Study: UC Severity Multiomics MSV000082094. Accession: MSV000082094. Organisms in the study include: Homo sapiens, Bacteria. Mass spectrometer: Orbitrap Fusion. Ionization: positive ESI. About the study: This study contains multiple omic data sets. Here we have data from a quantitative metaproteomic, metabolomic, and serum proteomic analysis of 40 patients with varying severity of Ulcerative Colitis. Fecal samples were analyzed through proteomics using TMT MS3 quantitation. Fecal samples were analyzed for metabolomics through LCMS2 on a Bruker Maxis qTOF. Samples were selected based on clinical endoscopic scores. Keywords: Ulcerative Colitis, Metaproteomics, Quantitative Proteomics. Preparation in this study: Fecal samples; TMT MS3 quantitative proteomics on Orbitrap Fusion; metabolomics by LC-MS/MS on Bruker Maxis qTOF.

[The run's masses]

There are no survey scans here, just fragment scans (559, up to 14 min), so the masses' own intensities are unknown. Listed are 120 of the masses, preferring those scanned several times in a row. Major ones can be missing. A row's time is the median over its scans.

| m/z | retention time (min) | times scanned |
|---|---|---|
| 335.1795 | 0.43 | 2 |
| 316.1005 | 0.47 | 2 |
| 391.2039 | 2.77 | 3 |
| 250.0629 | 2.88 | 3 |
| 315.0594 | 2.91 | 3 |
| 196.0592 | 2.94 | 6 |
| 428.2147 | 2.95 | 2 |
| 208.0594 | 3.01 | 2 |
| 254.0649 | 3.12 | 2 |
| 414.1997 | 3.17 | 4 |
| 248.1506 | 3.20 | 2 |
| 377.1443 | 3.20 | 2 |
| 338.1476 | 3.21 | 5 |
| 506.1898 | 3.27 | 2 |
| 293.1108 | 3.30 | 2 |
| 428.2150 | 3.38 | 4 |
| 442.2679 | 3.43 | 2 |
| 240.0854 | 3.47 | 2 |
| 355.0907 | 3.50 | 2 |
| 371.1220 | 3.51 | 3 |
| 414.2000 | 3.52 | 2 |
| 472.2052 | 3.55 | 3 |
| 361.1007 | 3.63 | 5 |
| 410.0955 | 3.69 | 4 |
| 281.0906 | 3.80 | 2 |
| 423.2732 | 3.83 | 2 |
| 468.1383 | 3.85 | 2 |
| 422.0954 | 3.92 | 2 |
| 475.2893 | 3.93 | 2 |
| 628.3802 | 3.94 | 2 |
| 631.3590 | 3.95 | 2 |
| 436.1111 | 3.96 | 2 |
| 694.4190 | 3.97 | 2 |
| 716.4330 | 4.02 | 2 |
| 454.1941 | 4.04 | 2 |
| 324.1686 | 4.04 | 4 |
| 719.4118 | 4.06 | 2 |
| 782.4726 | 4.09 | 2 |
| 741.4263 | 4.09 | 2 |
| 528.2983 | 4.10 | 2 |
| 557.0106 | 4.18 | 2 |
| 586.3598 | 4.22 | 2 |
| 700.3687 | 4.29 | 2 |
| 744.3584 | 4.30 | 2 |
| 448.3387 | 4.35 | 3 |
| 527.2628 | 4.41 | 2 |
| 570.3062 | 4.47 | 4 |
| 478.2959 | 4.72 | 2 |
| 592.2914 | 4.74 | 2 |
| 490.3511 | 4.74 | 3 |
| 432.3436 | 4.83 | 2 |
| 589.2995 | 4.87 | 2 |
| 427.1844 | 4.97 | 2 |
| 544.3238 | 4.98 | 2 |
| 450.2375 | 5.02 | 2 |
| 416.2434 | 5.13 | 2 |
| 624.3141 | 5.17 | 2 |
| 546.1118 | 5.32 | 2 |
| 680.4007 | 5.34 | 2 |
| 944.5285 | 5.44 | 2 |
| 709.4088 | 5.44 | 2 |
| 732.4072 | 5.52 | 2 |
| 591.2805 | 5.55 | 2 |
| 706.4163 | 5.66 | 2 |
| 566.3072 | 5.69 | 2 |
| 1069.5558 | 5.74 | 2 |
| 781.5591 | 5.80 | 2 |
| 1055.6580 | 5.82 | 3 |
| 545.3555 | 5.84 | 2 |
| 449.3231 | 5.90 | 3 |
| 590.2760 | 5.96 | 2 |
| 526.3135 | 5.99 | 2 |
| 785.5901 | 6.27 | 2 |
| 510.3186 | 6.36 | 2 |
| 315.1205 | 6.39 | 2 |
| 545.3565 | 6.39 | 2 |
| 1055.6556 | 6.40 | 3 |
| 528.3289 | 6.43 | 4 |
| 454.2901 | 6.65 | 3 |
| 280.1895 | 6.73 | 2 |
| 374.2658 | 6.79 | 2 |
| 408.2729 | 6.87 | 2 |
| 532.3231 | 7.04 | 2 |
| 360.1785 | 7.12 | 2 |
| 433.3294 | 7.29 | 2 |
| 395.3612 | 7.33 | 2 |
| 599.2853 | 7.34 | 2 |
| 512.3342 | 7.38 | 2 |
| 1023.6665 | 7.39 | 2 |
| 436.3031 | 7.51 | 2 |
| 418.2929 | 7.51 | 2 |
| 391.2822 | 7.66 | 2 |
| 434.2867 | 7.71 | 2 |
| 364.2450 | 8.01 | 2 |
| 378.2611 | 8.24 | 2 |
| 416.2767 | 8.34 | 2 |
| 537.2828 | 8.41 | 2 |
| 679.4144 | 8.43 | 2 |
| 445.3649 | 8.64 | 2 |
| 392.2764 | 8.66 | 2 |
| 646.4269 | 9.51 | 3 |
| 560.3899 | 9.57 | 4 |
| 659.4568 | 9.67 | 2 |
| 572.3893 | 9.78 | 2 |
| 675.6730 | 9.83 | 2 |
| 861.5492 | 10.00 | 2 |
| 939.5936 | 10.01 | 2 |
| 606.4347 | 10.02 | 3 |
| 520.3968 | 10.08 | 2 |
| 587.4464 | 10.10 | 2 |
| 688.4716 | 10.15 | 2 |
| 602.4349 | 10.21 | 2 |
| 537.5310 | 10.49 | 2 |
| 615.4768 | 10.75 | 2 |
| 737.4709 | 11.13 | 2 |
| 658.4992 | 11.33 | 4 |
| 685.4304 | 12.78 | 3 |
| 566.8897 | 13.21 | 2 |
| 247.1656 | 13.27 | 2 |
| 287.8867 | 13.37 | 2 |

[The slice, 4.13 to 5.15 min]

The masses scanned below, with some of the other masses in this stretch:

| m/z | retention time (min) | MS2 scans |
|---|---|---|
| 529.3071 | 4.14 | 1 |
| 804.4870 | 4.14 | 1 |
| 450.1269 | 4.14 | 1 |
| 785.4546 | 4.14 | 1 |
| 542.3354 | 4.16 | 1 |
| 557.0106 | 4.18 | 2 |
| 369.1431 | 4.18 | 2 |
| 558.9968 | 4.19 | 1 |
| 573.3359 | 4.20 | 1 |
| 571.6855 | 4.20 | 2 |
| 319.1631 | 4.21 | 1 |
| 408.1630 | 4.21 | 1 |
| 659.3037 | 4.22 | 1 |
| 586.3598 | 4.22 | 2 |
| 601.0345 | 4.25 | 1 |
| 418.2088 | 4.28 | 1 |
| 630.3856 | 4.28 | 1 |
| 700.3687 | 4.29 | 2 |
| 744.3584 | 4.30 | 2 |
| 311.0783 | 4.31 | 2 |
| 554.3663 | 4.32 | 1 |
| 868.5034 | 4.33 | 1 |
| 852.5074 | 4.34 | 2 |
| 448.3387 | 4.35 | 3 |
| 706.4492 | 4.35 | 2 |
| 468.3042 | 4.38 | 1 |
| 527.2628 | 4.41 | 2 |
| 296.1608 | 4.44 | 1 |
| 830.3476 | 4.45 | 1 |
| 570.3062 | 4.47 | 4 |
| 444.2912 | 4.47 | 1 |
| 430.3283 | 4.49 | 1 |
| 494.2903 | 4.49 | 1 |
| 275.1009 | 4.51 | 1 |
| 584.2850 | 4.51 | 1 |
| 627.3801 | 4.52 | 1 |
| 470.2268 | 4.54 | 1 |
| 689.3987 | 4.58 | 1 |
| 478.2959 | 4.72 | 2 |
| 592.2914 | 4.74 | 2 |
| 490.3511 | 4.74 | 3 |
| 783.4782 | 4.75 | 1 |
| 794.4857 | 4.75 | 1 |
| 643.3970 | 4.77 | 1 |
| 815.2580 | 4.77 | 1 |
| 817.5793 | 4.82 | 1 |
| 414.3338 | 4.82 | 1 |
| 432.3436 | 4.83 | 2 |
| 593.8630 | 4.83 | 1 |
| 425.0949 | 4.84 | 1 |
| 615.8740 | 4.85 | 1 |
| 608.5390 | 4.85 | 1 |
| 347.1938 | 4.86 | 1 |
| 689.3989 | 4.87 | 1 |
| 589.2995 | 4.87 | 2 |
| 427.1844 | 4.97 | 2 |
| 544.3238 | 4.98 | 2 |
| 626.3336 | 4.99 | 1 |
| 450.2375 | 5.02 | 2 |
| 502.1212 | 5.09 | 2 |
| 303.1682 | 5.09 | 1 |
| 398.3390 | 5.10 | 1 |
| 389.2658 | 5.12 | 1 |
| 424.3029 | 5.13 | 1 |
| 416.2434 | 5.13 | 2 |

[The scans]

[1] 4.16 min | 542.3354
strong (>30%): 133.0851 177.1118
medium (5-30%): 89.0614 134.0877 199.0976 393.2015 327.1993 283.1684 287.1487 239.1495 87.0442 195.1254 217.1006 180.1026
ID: By mass alone: 87.0442 C4H7O2+.

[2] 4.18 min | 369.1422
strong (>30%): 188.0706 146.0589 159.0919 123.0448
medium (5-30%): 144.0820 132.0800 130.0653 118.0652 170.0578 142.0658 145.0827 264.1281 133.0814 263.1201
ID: Ion C20H21N2O5+, likely [M+H]+ of C20H20N2O5; structure open. Estimated probability 0.94. Class: Carboxylic acids and derivatives.
Ranked candidates for C20H20N2O5 [M+H]+:
  O=C(CCc1ccc(O)c(O)c1)NC(Cc1c[nH]c2ccccc12)C(=O)O (in silico) (20%)
  something else (80%)
Peak formulas, by exact mass:
  188.0706 = C11H10NO2+
  170.0578 = C8H10O4+•
  159.0919 = C10H11N2+
  146.0589 = C9H8NO+
  142.0658 = C10H8N+
  132.0800 = C9H10N+
  130.0653 = C9H8N+
  123.0448 = C7H7O2+
  118.0652 = C8H8N+

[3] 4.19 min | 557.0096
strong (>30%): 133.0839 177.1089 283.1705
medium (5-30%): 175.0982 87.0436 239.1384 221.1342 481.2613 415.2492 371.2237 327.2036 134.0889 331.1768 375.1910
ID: By mass alone: 87.0436 C4H7O2+.

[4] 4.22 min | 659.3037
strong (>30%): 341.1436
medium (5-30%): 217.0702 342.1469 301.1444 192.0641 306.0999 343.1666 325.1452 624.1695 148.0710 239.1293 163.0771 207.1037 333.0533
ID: Tentative formulas, best first: C37H47N4O3S2+, score 0.16.

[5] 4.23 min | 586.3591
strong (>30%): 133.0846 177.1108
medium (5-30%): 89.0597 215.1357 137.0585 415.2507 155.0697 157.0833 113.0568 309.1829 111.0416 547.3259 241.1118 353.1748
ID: By mass alone: 89.0597 C4H9O2+.

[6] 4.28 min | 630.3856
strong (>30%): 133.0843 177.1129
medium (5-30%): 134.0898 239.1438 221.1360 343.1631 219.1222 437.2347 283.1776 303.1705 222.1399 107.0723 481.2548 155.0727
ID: Unknown.

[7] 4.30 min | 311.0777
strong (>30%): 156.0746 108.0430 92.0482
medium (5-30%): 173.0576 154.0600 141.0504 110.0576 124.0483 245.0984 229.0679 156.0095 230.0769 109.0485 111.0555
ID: Ion formula C12H15N4O4S+; adduct and structure open. This scan alone may not settle the call.

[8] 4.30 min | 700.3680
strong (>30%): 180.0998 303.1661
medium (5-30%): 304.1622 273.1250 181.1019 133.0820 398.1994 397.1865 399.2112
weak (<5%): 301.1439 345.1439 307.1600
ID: Unassigned.

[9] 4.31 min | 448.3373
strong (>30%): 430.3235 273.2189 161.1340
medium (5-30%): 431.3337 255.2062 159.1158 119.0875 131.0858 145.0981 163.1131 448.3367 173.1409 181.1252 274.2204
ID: Ion formula C27H46NO4+; adduct and structure open. This scan alone may not settle the call.

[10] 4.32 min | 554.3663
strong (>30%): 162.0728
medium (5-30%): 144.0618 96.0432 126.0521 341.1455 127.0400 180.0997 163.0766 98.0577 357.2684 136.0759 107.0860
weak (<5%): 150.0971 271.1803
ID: By mass alone: 136.0759 C8H10NO+, 107.0860 C8H11+.

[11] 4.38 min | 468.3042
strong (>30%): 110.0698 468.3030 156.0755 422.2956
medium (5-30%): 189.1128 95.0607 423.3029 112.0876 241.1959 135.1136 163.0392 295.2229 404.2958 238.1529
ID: Tentative composition C24H42N3O6+.

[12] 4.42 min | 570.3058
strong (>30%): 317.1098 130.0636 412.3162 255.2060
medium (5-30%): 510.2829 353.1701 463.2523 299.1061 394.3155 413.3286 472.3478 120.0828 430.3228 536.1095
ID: Ion C29H48NO8S+, likely [M+H]+ of C29H47NO8S; structure open. Estimated probability 0.89. Class: Steroids and steroid derivatives. This scan alone may not settle the call.
Peak formulas, by exact mass:
  463.2523 = C26H39O5S+
  413.3286 = C27H43NO2+•
  317.1098 = C13H19NO8+•
  299.1061 = C21H15O2+

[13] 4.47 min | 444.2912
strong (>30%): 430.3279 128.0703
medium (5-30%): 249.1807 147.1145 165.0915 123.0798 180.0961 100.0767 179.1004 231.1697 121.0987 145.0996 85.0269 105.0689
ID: By mass alone: 165.0915 C10H13O2+, 105.0689 C8H9+.

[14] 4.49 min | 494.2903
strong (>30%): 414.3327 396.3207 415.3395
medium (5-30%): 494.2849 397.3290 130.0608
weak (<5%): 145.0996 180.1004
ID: Tentative composition C27H44NO5S+. This scan alone may not settle the call.

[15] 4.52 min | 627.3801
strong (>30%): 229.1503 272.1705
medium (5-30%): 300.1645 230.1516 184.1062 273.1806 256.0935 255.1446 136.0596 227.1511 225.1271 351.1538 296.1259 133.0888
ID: Ion C33H51N6O6+, likely [M+H]+ of C33H50N6O6; structure open. Estimated probability 0.86. Class: Polypeptides. This scan alone may not settle the call.
Peak formulas, by exact mass:
  300.1645 = C12H22N5O4+
  272.1705 = C11H22N5O3+
  255.1446 = C11H19N4O3+
  225.1271 = C16H17O+
  184.1062 = C6H12N6O+•
  136.0596 = C4H10NO4+

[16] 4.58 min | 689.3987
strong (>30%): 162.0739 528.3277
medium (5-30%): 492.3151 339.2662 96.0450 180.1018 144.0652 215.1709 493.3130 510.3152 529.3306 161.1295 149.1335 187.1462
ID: By mass alone: 144.0652 C6H10NO3+, 96.0450 C5H6NO+.

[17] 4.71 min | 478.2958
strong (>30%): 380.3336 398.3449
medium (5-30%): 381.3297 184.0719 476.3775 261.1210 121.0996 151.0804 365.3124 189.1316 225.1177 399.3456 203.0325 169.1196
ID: Tentative composition C27H44NO4S+.

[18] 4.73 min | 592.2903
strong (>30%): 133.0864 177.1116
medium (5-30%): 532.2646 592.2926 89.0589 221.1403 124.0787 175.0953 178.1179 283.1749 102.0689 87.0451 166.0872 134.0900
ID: Ion C29H47NNaO8S+, likely [M+Na]+ of C29H47NO8S; structure open. Another ion of the same compound would help confirm this. Estimated probability 0.71.
Peak formulas, by exact mass:
  283.1749 = C12H27O7+
  175.0953 = C8H15O4+

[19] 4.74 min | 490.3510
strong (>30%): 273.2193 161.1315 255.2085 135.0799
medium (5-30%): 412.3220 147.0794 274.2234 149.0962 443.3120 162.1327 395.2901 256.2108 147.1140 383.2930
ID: Ion C29H48NO5+, likely [M+H]+ of C29H47NO5; structure open. Estimated probability 0.94. Class: Steroids and steroid derivatives.
Ranked candidates for C29H47NO5 [M+H]+:
  CC(=O)OC1CC(CO)CNC12OC1CC3C4CCC5CC(O)CCC5(C)C4CCC3(C)C1C2C (in silico) (10%)
  something else (90%)
Peak formulas, by exact mass:
  412.3220 = C27H42NO2+ (loss of C2H6O3)
  383.2930 = C26H39O2+
  273.2193 = C19H29O+
  161.1315 = C12H17+
  149.0962 = C10H13O+
  147.0794 = C10H11O+
  135.0799 = C9H11O+

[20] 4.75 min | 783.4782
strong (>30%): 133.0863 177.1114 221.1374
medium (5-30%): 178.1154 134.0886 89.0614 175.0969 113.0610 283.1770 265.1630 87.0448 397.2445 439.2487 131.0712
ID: By mass alone: 133.0863 C6H13O3+, 87.0448 C4H7O2+.

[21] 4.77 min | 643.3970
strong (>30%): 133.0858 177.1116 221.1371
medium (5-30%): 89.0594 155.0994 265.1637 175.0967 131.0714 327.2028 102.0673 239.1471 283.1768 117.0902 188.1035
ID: By mass alone: 89.0594 C4H9O2+.

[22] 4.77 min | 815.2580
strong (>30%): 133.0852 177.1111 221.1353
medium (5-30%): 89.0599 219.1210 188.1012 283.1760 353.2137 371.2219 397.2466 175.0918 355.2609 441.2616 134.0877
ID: By mass alone: 89.0599 C4H9O2+.

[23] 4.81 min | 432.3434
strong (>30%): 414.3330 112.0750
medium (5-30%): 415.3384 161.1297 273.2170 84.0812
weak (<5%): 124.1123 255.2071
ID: Ion formula C27H46NO3+; adduct and structure open. This scan alone may not settle the call.

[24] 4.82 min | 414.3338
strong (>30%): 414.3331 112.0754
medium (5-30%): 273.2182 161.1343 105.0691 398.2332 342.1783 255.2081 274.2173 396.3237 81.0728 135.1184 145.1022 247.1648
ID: Precursor loses H2O to 396.3237. By mass alone: 105.0691 C8H9+.

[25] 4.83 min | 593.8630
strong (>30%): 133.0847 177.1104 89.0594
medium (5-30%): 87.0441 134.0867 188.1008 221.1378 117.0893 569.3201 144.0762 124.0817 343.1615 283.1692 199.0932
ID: By mass alone: 144.0762 C5H10N3O2+, 89.0594 C4H9O2+, 87.0441 C4H7O2+.

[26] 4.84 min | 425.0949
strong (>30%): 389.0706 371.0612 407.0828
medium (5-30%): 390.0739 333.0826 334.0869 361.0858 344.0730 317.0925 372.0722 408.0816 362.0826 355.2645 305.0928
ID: Tentative composition C21H17N2O8+. This scan alone may not settle the call.

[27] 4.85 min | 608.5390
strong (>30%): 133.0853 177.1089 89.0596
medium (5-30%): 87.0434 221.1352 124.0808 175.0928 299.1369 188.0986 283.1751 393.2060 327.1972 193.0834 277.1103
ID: By mass alone: 89.0596 C4H9O2+, 87.0434 C4H7O2+.

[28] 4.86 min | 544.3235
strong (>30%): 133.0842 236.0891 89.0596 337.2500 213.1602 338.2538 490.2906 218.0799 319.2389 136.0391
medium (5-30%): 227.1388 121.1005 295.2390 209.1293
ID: Ion formula C31H46NO7+; adduct and structure open. This scan alone may not settle the call.

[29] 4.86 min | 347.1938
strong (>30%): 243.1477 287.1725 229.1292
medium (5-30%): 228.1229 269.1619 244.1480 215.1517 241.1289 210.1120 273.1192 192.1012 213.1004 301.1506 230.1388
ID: Ion C19H27N2O4+, likely [M+H]+ of C19H26N2O4; structure open. Estimated probability 0.92.
Peak formulas, by exact mass:
  269.1619 = C14H23NO4+•
  243.1477 = C15H19N2O+
  230.1388 = C11H20NO4+
  228.1229 = C11H18NO4+
  213.1004 = C10H15NO4+•
  210.1120 = C11H16NO3+
  192.1012 = C11H14NO2+

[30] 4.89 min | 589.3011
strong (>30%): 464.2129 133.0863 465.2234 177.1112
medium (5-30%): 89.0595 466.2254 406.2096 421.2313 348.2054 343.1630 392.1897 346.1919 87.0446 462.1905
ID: Tentative composition C33H41N4O6+. This scan alone may not settle the call. Estimated probability 0.79.
Peak formulas, by exact mass:
  465.2234 = C26H31N3O5+•
  462.1905 = C27H28NO6+
  421.2313 = C22H33N2O6+
  392.1897 = C27H24N2O+•
  348.2054 = C22H26N3O+
  346.1919 = C22H24N3O+
  343.1630 = C19H23N2O4+
  87.0446 = C4H7O2+

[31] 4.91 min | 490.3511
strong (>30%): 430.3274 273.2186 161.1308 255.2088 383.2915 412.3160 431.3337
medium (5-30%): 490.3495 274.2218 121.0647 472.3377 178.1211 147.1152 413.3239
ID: Tentative composition C29H48NO5+. This scan alone may not settle the call.

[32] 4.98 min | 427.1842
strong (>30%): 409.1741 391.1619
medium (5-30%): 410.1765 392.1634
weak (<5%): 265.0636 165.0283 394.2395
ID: Ion C23H27N2O6+, likely [M+H]+ of C23H26N2O6; structure open.

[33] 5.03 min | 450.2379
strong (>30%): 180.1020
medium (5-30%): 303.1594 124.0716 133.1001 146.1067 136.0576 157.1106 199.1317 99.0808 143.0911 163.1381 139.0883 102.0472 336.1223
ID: By mass alone: 133.1001 C10H13+, 99.0808 C6H11O+.

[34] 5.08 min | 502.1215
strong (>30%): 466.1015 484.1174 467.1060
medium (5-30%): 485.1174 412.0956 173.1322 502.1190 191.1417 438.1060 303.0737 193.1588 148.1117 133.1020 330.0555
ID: Precursor loses 2 H2O to 466.1015, CH2O2 + H2O to 438.1060. By mass alone: 173.1322 C13H17+, 148.1117 C10H14N+.

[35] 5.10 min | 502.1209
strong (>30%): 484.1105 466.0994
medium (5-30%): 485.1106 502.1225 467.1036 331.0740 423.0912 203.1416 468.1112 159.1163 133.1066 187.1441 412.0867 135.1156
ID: By mass alone: 159.1163 C12H15+. Tentative formulas, best first: C27H21FN3O4S+, score 0.27.

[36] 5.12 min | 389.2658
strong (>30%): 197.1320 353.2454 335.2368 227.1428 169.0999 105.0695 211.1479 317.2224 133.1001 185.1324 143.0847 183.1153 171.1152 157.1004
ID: Ion formula C24H37O4+; adduct and structure open. Estimated probability 0.99.
Peak formulas, by exact mass:
  353.2454 = C24H33O2+ (loss of 2 H2O)
  335.2368 = C24H31O+ (loss of 3 H2O)
  227.1428 = C16H19O+
  211.1479 = C16H19+
  197.1320 = C15H17+
  185.1324 = C14H17+
  157.1004 = C12H13+
  143.0847 = C11H11+
  133.1001 = C10H13+
  105.0695 = C8H9+

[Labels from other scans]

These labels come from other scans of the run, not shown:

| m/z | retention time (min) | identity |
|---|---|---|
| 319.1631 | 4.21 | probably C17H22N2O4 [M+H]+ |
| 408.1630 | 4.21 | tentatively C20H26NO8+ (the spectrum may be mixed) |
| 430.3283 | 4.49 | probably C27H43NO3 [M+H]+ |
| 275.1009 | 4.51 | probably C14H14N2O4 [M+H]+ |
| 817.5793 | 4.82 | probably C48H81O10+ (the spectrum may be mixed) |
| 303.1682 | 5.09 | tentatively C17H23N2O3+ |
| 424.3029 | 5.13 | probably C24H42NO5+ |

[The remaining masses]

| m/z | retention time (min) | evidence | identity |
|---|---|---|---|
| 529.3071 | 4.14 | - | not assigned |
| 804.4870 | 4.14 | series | probably an ethoxylated polymer, one of a series 44.026 Da apart in neutral mass |
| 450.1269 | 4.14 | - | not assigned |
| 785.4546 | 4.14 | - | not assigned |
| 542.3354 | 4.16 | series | probably an ethoxylated polymer, one of a series 44.026 Da apart in neutral mass |
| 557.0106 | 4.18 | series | probably an ethoxylated polymer, one of a series 44.026 Da apart in neutral mass |
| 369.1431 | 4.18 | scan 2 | probably C20H20N2O5 [M+H]+ |
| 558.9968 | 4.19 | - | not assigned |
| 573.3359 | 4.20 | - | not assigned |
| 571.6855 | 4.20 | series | probably an ethoxylated polymer, one of a series 44.026 Da apart in neutral mass |
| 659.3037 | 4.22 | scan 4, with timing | probably [2M+Na]+ of the molecule that gives 319.1631 (C17H22N2O4) |
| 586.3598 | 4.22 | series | probably an ethoxylated polymer, one of a series 44.026 Da apart in neutral mass |
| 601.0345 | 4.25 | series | probably an ethoxylated polymer, one of a series 44.026 Da apart in neutral mass |
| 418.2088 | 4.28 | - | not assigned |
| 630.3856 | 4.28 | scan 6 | not assigned |
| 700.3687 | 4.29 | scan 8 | not assigned |
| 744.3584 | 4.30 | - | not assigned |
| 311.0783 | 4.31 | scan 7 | probably C12H15N4O4S+ |
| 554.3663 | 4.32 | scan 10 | not assigned |
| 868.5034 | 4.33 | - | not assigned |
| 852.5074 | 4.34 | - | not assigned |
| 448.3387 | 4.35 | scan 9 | probably C27H46NO4+ |
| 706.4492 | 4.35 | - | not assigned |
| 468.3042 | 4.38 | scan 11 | tentatively C24H42N3O6+ |
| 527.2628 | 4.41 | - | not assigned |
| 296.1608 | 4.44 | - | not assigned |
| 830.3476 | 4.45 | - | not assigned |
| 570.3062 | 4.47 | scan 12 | probably C29H47NO8S [M+H]+ |
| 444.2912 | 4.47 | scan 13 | not assigned |
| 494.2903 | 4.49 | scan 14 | tentatively C27H44NO5S+ |
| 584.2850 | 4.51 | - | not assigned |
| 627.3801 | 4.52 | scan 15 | probably C33H50N6O6 [M+H]+ |
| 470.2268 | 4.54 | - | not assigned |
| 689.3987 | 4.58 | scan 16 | not assigned |
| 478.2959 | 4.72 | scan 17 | tentatively C27H44NO4S+ |
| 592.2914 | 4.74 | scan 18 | probably C29H47NO8S [M+Na]+ |
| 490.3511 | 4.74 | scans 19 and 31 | probably C29H47NO5 [M+H]+ |
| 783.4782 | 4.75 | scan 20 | not assigned |
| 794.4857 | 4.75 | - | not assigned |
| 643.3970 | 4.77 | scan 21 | not assigned |
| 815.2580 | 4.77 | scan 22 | not assigned |
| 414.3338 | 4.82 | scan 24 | not assigned |
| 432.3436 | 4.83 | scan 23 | probably C27H46NO3+ |
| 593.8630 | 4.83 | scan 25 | not assigned |
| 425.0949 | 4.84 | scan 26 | tentatively C21H17N2O8+ |
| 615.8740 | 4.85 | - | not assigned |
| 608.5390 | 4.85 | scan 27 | not assigned |
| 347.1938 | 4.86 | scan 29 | probably C19H26N2O4 [M+H]+ |
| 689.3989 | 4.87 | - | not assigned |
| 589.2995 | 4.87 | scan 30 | tentatively C33H41N4O6+ |
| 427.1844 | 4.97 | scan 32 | probably C23H26N2O6 [M+H]+ |
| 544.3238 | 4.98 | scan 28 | probably C31H46NO7+ |
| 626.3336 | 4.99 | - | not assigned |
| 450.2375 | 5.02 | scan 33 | not assigned |
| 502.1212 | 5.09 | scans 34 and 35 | not assigned |
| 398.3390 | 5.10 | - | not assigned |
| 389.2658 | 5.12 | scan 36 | C24H37O4+ |
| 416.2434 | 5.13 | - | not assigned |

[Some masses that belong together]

- At 4.21 min, 2 masses probably come from one molecule, C17H22N2O4: 319.1631 [M+H]+ and 659.3037 [2M+Na]+.